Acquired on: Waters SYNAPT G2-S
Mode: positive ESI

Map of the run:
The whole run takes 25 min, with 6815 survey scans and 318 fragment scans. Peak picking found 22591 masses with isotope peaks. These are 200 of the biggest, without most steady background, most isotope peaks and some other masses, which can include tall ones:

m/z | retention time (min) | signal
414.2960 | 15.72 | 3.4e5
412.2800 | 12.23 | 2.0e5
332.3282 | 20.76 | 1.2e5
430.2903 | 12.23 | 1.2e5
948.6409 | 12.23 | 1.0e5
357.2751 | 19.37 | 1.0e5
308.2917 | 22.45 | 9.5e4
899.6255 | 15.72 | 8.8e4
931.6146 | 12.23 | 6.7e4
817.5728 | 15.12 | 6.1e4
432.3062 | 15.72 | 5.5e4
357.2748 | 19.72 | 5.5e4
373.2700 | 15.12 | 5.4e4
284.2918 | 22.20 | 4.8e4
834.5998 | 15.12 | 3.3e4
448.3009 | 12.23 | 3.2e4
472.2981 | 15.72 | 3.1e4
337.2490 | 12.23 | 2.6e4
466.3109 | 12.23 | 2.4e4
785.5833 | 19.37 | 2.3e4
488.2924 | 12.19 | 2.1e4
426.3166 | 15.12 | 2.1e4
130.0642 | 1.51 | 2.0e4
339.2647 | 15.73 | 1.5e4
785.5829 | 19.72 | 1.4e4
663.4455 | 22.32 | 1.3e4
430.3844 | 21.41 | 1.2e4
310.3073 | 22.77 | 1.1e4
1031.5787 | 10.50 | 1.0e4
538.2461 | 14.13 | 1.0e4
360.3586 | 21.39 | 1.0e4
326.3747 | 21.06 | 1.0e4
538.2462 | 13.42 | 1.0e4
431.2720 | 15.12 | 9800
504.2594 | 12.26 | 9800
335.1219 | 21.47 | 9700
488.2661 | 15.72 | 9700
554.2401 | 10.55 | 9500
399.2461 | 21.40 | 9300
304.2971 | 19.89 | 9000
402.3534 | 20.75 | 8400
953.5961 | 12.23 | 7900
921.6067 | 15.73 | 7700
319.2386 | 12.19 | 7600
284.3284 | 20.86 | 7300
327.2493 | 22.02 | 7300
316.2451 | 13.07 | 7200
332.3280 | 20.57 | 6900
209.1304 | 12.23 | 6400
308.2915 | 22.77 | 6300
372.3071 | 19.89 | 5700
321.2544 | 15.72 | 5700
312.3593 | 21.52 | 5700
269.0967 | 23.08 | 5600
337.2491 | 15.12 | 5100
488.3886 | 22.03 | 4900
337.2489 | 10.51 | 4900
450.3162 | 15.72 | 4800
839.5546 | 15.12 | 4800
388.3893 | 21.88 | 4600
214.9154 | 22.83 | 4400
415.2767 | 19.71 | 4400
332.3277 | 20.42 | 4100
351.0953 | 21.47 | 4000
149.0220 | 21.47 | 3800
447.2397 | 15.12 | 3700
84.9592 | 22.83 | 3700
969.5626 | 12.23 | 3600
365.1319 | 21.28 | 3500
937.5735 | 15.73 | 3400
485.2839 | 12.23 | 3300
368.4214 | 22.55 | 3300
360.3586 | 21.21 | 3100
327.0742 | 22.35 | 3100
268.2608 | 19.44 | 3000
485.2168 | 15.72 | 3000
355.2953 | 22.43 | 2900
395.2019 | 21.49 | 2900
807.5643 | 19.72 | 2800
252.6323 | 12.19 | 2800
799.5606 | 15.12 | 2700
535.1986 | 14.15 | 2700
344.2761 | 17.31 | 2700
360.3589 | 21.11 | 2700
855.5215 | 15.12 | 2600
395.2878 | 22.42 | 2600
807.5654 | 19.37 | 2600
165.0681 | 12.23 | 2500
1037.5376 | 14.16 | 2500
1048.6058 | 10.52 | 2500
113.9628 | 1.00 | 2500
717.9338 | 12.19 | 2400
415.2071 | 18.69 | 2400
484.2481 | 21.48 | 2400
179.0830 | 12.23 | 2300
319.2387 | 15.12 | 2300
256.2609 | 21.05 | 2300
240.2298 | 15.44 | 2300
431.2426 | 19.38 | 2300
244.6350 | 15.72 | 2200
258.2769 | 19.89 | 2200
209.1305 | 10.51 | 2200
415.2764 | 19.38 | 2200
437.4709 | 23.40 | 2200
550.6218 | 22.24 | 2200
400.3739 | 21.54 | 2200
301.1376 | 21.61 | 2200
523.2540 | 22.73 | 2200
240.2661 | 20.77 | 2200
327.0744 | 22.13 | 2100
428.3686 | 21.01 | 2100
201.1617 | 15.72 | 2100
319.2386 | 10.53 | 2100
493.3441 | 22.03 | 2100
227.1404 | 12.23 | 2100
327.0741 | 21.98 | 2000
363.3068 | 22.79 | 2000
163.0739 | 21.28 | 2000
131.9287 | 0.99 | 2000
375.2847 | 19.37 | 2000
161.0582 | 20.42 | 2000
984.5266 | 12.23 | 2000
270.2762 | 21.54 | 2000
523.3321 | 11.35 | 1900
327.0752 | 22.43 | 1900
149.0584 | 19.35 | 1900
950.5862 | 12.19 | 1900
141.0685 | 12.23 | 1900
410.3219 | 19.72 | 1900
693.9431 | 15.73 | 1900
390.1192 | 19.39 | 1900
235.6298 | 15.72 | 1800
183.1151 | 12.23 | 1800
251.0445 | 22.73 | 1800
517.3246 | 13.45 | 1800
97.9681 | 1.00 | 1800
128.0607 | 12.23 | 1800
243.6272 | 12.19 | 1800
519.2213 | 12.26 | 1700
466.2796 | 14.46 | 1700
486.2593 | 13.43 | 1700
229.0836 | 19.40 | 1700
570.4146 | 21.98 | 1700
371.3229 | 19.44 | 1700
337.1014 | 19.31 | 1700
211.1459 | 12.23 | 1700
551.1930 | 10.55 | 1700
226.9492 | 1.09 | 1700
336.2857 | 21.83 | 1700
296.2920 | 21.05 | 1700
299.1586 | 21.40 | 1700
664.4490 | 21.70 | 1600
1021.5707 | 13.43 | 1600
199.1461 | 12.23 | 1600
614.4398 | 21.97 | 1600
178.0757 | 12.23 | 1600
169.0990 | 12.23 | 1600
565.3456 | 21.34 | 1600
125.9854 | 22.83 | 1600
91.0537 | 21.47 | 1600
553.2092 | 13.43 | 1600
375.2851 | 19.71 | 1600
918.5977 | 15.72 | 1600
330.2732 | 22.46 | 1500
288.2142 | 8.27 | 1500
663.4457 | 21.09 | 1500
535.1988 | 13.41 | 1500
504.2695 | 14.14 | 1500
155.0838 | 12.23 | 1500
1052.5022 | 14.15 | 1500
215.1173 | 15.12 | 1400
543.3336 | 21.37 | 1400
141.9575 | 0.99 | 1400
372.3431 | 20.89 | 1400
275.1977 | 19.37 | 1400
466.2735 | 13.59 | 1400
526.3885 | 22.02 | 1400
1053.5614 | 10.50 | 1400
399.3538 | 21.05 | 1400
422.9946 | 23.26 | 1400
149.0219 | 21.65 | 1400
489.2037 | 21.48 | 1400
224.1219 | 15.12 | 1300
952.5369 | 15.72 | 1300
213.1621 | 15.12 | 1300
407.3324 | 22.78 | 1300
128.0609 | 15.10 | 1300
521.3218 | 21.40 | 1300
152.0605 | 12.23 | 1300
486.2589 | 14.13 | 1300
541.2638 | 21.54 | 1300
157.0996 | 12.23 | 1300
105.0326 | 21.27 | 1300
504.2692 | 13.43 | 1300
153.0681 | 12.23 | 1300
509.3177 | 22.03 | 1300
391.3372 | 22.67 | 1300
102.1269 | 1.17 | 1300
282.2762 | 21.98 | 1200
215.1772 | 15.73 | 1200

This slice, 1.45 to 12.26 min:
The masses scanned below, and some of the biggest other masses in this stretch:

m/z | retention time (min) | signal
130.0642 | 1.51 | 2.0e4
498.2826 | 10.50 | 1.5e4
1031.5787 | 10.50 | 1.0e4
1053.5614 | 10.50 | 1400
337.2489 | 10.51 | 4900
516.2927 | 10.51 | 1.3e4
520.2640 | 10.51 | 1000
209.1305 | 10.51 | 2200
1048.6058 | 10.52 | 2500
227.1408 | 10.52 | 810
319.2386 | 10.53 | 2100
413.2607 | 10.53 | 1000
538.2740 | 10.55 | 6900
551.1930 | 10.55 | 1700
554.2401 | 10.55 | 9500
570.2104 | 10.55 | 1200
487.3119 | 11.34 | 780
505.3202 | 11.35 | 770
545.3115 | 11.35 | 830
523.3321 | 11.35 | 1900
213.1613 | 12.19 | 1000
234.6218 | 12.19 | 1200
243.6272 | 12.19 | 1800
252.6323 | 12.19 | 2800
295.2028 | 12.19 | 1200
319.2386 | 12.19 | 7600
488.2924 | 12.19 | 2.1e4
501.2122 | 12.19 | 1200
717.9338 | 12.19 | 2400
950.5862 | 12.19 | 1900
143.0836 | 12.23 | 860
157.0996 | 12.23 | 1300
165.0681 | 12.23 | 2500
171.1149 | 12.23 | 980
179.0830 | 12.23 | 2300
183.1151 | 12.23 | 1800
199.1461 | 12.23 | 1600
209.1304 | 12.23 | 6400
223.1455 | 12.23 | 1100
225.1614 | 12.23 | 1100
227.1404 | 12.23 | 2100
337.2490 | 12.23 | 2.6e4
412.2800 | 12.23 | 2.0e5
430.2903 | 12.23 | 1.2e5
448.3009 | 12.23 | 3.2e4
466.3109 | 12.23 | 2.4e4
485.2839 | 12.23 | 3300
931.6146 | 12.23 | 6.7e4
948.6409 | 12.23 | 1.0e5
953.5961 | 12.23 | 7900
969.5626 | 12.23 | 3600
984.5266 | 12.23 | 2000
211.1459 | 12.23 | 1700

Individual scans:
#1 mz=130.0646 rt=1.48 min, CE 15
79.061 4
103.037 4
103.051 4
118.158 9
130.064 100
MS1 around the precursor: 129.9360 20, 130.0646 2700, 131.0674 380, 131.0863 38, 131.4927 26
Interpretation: Best ion formula, uncertain: C9H8N+.

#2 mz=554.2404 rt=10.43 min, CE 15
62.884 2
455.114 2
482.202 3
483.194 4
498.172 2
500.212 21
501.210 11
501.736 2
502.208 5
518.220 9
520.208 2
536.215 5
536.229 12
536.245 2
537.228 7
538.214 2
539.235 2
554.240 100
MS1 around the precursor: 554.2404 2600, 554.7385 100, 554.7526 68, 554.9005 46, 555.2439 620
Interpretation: Mass differences fit H2O to 536.229, 2 H2O to 518.220, 3 H2O to 500.212. Tentative formulas, best first: C23H41NO12P+, score 0.16. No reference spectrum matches.

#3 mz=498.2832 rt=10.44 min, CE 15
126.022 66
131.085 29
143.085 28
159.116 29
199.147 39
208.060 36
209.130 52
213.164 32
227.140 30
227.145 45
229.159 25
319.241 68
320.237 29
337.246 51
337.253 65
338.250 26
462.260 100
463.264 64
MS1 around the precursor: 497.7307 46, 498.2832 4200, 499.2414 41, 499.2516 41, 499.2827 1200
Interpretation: Tentatively Taurocholic acid, CC(CCC(=O)NCCS(=O)(=O)O)C1CCC2C3C(O)CC4CC(O)CCC4(C)C3CC(O)C12C or a related isomer (C26H45NO7S, [M+H-H2O]+). Confidence 0.59.
Peak formulas, by exact mass: 126.022 C2H8NO3S+; 131.085 C10H11+; 143.085 C11H11+; 159.116 C12H15+; 199.147 C15H19+; 208.060 C10H10NO4+; 209.130 C16H17+; 227.140 C16H19O+; 227.145 C13H23OS+; 462.260 C26H40NO4S+ loss of 2 H2O

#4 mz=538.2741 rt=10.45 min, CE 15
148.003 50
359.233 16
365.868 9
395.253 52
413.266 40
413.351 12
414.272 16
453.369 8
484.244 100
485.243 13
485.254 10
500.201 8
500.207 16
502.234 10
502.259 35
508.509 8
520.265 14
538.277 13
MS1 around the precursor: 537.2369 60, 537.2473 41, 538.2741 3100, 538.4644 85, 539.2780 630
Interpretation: Tentatively Taurocholic acid, CC(CCC(=O)NCCS(=O)(=O)O)C1CCC2C3C(O)CC4CC(O)CCC4(C)C3CC(O)C12C or a related isomer (C26H45NO7S, [M+Na]+). Confidence 0.54. Class: Steroids and steroid derivatives. A better scan would help confirm this.
Peak formulas, by exact mass: 520.265 C26H43NNaO6S+ loss of H2O; 538.277 C26H45NNaO7S+ (precursor)

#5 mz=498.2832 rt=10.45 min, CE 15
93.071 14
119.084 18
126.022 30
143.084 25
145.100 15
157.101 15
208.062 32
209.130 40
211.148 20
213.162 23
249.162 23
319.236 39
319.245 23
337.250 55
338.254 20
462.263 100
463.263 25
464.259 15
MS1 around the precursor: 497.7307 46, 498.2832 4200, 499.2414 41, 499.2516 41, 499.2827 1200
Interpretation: Best ion formula, uncertain: C26H44NO6S+. Confidence 0.59.
Peak formulas, by exact mass: 93.071 C7H9+; 119.084 C9H11+; 126.022 C2H8NO3S+; 143.084 C11H11+; 145.100 C11H13+; 157.101 C12H13+; 208.062 C7H14NO4S+; 209.130 C16H17+; 211.148 C16H19+; 213.162 C16H21+; 249.162 C19H21+; 337.250 C24H33O+; 462.263 C26H40NO4S+ loss of 2 H2O

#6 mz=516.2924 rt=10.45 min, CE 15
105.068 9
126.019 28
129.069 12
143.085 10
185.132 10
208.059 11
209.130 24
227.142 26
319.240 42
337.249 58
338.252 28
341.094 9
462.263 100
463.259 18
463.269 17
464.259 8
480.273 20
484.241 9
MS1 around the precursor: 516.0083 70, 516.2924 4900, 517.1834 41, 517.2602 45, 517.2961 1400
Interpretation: Comes out with scan 4, and together they fit one molecule, C26H45NO7S, as [M+Na]+ there and [M+H]+ here. Tentatively Taurocholic acid, CC(CCC(=O)NCCS(=O)(=O)O)C1CCC2C3C(O)CC4CC(O)CCC4(C)C3CC(O)C12C or a related isomer (C26H45NO7S, [M+H]+). Confidence 0.58.
Ranked candidates for C26H45NO7S [M+H]+: 0.07 Taurocholic acid, CC(CCC(=O)NCCS(=O)(=O)O)C1CCC2C3C(O)CC4CC(O)CCC4(C)C3CC(O)C12C; 0.03 CC(CCC(=O)NCCS(=O)(=O)O)C1CCC2C3(O)CCC4CC(O)CCC4(C)C3CC(O)C12C; 0.03 taurohyocholic acid, CC(CCC(=O)NCCS(=O)(=O)O)C1CCC2C3C(O)C(O)C4CC(O)CCC4(C)C3CCC12C; 0.87 something else
Peak formulas, by exact mass: 105.068 C8H9+; 126.019 C5H4NO3+; 129.069 C10H9+; 143.085 C11H11+; 185.132 C14H17+; 208.059 C10H10NO4+; 209.130 C16H17+; 227.142 C16H19O+; 319.240 C24H31+; 337.249 C24H33O+; 462.263 C26H40NO4S+ loss of 3 H2O; 480.273 C26H42NO5S+ loss of 2 H2O

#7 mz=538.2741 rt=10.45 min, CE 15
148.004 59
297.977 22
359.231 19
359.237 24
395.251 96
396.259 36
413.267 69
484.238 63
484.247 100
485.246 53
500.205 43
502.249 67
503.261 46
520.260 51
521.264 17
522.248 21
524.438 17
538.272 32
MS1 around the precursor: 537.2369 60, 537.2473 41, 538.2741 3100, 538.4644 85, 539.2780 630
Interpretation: Tentatively Taurocholic acid, CC(CCC(=O)NCCS(=O)(=O)O)C1CCC2C3C(O)CC4CC(O)CCC4(C)C3CC(O)C12C or a related isomer (C26H45NO7S, [M+Na]+). Confidence 0.55. Class: Steroids and steroid derivatives. A better scan would help confirm this.
Peak formulas, by exact mass: 396.259 C22H38NO3S+; 522.248 C25H41NNaO7S+ loss of CH4

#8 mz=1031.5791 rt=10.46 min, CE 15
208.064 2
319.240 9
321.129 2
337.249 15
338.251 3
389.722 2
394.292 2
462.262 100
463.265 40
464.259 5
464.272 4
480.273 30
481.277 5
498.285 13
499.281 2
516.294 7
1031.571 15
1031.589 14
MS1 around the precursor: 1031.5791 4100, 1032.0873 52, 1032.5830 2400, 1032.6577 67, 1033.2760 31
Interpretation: Elutes with scan 3, and together they fit one molecule, C26H45NO7S, as [M+H-H2O]+ there and [2M+H]+ here. The ion is then C52H91N2O14S2+.

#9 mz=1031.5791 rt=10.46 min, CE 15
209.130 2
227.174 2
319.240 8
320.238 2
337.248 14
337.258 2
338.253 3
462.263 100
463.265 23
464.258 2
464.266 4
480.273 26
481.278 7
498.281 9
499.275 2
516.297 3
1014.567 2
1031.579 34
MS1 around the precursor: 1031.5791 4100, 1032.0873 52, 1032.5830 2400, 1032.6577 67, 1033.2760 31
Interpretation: Elutes with scan 3, and together they fit one molecule, C26H45NO7S, as [M+H-H2O]+ there and [2M+H]+ here. So this ion is probably C52H91N2O14S2+.

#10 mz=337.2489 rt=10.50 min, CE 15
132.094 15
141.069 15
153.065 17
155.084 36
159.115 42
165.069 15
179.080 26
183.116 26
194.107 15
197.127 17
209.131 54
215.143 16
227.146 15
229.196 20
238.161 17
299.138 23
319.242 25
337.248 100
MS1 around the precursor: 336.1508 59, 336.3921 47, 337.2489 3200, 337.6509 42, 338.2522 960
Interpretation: Elutes with scan 5, which has this ion among its fragments, so it may be a piece broken off in the ion source. Going by this scan only: Tentative formulas, best first: C24H33O+, score 0.32; C19H33N2O3+, score 0.21. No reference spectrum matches.

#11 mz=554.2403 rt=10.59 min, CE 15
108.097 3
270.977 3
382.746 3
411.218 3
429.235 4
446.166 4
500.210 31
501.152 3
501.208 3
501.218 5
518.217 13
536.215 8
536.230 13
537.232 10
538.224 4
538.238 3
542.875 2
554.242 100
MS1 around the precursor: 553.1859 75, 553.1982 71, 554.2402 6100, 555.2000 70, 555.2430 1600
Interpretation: Mass differences fit H2O to 536.230, 2 H2O to 518.217, 3 H2O to 500.210. No confident formula. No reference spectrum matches.

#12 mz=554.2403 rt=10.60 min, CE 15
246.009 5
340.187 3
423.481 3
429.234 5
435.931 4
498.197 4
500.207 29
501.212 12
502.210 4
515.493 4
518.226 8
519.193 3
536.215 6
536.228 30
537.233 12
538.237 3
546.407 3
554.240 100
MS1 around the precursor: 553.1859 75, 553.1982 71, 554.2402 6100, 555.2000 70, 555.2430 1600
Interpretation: Mass differences fit H2O to 536.228, 3 H2O to 500.207. No confident formula. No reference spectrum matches.

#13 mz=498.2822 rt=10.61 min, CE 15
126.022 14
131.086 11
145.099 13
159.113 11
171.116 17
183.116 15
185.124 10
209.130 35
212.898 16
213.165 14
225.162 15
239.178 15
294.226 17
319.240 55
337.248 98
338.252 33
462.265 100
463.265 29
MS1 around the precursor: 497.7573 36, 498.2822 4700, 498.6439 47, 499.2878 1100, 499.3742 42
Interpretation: No confident formula. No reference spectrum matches. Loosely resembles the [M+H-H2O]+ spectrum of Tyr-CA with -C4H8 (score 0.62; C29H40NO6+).

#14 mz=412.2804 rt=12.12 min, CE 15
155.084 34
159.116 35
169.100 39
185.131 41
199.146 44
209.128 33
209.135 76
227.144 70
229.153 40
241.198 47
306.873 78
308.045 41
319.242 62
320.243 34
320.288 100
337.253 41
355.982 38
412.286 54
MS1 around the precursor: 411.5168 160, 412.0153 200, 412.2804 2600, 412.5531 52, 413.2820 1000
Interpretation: Ion formula C26H38NO3+; adduct and structure open. Possibly formed in the source. Much of the strong signal is not assigned to this ion.

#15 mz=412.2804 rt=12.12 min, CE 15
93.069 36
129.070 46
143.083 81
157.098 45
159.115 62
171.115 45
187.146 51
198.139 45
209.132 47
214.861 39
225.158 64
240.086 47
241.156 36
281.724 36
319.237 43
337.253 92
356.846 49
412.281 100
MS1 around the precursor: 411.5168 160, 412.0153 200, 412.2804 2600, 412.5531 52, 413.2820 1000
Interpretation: Ion formula C26H38NO3+; adduct and structure open. Possibly formed in the source.

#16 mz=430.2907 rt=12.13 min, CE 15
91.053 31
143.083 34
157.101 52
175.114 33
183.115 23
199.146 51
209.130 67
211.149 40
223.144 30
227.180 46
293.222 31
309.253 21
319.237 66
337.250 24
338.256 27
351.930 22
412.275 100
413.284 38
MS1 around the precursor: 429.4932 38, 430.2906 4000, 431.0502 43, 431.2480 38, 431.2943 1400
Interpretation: Best ion formula, uncertain: C26H40NO4+.

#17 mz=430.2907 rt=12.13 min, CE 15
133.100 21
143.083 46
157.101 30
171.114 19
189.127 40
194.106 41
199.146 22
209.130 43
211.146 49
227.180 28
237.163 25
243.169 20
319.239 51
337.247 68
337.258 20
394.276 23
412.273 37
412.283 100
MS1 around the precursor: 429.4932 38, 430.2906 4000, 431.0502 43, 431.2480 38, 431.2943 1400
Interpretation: Best ion formula, uncertain: C26H40NO4+. Confidence 0.54.
Peak formulas, by exact mass: 133.100 C10H13+; 157.101 C12H13+; 171.114 C13H15+; 189.127 C13H17O+; 199.146 C15H19+; 209.130 C16H17+; 211.146 C16H19+; 227.180 C17H23+; 237.163 C18H21+; 319.239 C24H31+; 337.247 C24H33O+ loss of C2H7NO3; 394.276 C26H36NO2+ loss of 2 H2O; 412.283 C26H38NO3+ loss of H2O

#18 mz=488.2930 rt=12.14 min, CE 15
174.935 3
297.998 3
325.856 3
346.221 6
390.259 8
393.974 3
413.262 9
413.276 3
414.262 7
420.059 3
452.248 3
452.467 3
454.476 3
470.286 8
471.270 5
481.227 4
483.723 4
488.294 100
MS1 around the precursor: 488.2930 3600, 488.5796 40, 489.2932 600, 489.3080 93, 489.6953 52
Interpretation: Ion formula C26H43NNaO6+; adduct and structure open. This ion alone may not settle the call.

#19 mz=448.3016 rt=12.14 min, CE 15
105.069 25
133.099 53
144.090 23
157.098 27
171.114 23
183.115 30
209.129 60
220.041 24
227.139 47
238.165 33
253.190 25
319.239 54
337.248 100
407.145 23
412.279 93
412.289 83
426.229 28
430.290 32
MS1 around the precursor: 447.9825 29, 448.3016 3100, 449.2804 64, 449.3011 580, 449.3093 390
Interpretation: Best ion formula, uncertain: C26H42NO5+. Confidence 0.83. Class: Steroids and steroid derivatives.
Peak formulas, by exact mass: 105.069 C8H9+; 133.099 C10H13+; 171.114 C13H15+; 183.115 C14H15+; 209.129 C16H17+; 238.165 C10H24NO5+; 319.239 C24H31+; 337.248 C24H33O+; 412.279 C26H38NO3+ loss of 2 H2O; 430.290 C26H40NO4+ loss of H2O

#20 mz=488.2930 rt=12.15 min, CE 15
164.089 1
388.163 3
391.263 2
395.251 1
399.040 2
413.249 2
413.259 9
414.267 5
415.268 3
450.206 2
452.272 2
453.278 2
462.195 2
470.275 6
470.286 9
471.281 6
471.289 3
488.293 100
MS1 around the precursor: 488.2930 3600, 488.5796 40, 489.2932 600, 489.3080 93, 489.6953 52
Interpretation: Ion formula C26H43NNaO6+; adduct and structure open. This ion alone may not settle the call.

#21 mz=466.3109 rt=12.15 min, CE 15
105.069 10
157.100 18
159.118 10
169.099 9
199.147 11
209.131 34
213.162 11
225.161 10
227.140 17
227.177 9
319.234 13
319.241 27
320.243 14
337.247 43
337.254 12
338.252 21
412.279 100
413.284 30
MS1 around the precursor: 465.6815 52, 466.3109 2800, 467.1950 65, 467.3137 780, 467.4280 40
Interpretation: Appears at about the same time as scan 18, and the two masses fit one molecule, C26H43NO6, as [M+Na]+ there and [M+H]+ here. Likely glycocholic acid, CC(CCC(=O)NCC(=O)O)C1CCC2C3C(O)CC4CC(O)CCC4(C)C3CC(O)C12C (C26H43NO6, [M+H]+). Confidence 0.85. Class: Steroids and steroid derivatives.
Ranked candidates for C26H43NO6 [M+H]+: 0.85 glycocholic acid, CC(CCC(=O)NCC(=O)O)C1CCC2C3C(O)CC4CC(O)CCC4(C)C3CC(O)C12C; 0.15 something else
Peak formulas, by exact mass: 105.069 C8H9+; 157.100 C12H13+; 159.118 C12H15+; 169.099 C13H13+; 199.147 C15H19+; 209.131 C16H17+; 213.162 C16H21+; 225.161 C17H21+; 227.140 C16H19O+; 227.177 C17H23+; 319.241 C24H31+; 338.252 C16H36NO6+

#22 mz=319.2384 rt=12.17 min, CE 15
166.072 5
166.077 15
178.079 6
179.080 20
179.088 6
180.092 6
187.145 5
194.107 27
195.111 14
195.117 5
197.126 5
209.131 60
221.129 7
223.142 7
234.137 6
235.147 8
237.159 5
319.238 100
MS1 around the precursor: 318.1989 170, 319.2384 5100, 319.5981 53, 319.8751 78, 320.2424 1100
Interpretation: Comes out with scan 21, whose fragments include this mass, so it may be a piece broken off in the ion source. Without that clue: Ion formula C24H31+; adduct and structure open. Possibly formed in the source. Confidence 0.98.
Peak formulas, by exact mass: 187.145 C14H19+; 195.117 C15H15+; 209.131 C16H17+; 235.147 C18H19+ loss of C6H12; 319.238 C24H31+ (precursor)

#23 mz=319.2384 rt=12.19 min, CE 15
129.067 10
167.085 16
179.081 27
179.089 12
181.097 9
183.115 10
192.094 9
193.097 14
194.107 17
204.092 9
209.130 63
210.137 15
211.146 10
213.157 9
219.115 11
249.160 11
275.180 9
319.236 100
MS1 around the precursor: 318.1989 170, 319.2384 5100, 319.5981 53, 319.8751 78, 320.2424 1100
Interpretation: Elutes with scan 21, whose fragments include this mass, so it may be a piece broken off in the ion source. Going by this scan only: Tentative formulas, best first: C19H31N2O2+, score 0.27. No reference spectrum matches.

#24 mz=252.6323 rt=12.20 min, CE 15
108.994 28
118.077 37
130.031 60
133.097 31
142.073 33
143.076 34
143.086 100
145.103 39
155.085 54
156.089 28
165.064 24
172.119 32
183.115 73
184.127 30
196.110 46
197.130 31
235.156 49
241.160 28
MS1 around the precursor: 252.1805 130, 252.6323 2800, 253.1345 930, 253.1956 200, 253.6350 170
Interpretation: Likely multiply charged ion. This ion alone may not settle the call. Confidence 0.90.

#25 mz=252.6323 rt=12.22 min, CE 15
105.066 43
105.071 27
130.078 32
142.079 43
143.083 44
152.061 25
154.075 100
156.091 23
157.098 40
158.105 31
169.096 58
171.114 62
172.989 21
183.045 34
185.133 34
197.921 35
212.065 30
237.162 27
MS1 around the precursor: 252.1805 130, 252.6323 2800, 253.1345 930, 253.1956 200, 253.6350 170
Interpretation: Likely multiply charged ion. This ion alone may not settle the call. Confidence 0.90.

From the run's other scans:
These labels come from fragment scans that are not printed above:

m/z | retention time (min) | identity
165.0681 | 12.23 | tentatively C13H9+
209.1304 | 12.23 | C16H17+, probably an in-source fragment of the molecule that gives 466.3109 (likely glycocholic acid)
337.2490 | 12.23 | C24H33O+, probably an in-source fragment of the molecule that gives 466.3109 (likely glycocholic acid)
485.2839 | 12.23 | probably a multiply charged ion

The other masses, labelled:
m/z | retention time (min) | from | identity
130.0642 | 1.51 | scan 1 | tentatively C9H8N+
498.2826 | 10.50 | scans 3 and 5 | tentatively Taurocholic acid or an isomer, C26H45NO7S [M+H-H2O]+
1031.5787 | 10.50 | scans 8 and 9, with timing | probably [2M+H]+ of the molecule that gives 516.2927 (tentatively Taurocholic acid or an isomer)
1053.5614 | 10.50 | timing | probably [2M+Na]+ of the molecule that gives 516.2927 (tentatively Taurocholic acid or an isomer)
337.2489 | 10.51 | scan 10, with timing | probably an in-source fragment of the molecule that gives 516.2927 (tentatively Taurocholic acid or an isomer)
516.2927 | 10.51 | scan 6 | tentatively Taurocholic acid or an isomer, C26H45NO7S [M+H]+
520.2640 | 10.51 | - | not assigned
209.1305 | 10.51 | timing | probably an in-source fragment of the molecule that gives 516.2927 (tentatively Taurocholic acid or an isomer)
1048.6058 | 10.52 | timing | probably [2M+NH4]+ of the molecule that gives 516.2927 (tentatively Taurocholic acid or an isomer)
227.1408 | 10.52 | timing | probably an in-source fragment of the molecule that gives 516.2927 (tentatively Taurocholic acid or an isomer)
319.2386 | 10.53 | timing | probably an in-source fragment of the molecule that gives 516.2927 (tentatively Taurocholic acid or an isomer)
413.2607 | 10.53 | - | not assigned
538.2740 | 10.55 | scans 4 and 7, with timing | probably [M+Na]+ of the molecule that gives 516.2927 (tentatively Taurocholic acid or an isomer)
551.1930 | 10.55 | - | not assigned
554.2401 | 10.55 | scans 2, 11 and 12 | not assigned
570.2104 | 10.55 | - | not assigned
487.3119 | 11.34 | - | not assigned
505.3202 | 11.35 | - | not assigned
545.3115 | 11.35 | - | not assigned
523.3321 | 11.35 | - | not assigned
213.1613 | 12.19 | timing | probably an in-source fragment of the molecule that gives 466.3109 (likely glycocholic acid)
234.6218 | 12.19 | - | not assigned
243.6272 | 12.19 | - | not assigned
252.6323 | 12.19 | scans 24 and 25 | probably a multiply charged ion
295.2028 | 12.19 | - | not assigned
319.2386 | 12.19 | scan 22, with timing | C24H31+, probably an in-source fragment of the molecule that gives 466.3109 (likely glycocholic acid)
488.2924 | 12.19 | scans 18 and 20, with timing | probably [M+Na]+ of the molecule that gives 466.3109 (likely glycocholic acid)
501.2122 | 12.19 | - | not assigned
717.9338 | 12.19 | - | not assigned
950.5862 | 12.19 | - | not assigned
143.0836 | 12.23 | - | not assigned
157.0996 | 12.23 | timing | probably an in-source fragment of the molecule that gives 466.3109 (likely glycocholic acid)
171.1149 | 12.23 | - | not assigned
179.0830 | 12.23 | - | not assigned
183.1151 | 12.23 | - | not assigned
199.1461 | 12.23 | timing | probably an in-source fragment of the molecule that gives 466.3109 (likely glycocholic acid)
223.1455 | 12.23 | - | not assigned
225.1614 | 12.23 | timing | probably an in-source fragment of the molecule that gives 466.3109 (likely glycocholic acid)
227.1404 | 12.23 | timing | probably an in-source fragment of the molecule that gives 466.3109 (likely glycocholic acid)
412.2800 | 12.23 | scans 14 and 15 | probably C26H38NO3+ (the spectrum may be mixed)
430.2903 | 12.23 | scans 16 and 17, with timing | probably [M+H-2H2O]+ of the molecule that gives 466.3109 (likely glycocholic acid)
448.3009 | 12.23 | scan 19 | tentatively C26H42NO5+
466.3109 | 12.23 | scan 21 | likely glycocholic acid, C26H43NO6 [M+H]+
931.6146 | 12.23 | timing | probably [2M+H]+ of the molecule that gives 466.3109 (likely glycocholic acid)
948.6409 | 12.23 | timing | probably [2M+NH4]+ of the molecule that gives 466.3109 (likely glycocholic acid)
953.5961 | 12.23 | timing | probably [2M+Na]+ of the molecule that gives 466.3109 (likely glycocholic acid)
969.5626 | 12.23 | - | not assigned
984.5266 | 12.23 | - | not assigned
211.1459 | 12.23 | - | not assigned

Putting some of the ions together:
- At 10.51 min, 9 masses probably come from one molecule, tentatively Taurocholic acid or an isomer (C26H45NO7S): 516.2927 [M+H]+, 538.2740 [M+Na]+, 1031.5787 [2M+H]+, 1053.5614 [2M+Na]+, 1048.6058 [2M+NH4]+, 209.1305 fragment, 227.1408 fragment, 319.2386 fragment and 337.2489 fragment.
- At 12.23 min, 14 masses probably come from one molecule, likely glycocholic acid (C26H43NO6): 466.3109 [M+H]+, 488.2924 [M+Na]+, 430.2903 [M+H-2H2O]+, 931.6146 [2M+H]+, 953.5961 [2M+Na]+, 948.6409 [2M+NH4]+, 157.0996 fragment, 199.1461 fragment, 209.1304 fragment, 213.1613 fragment, 225.1614 fragment, 227.1404 fragment, 319.2386 fragment and 337.2490 fragment.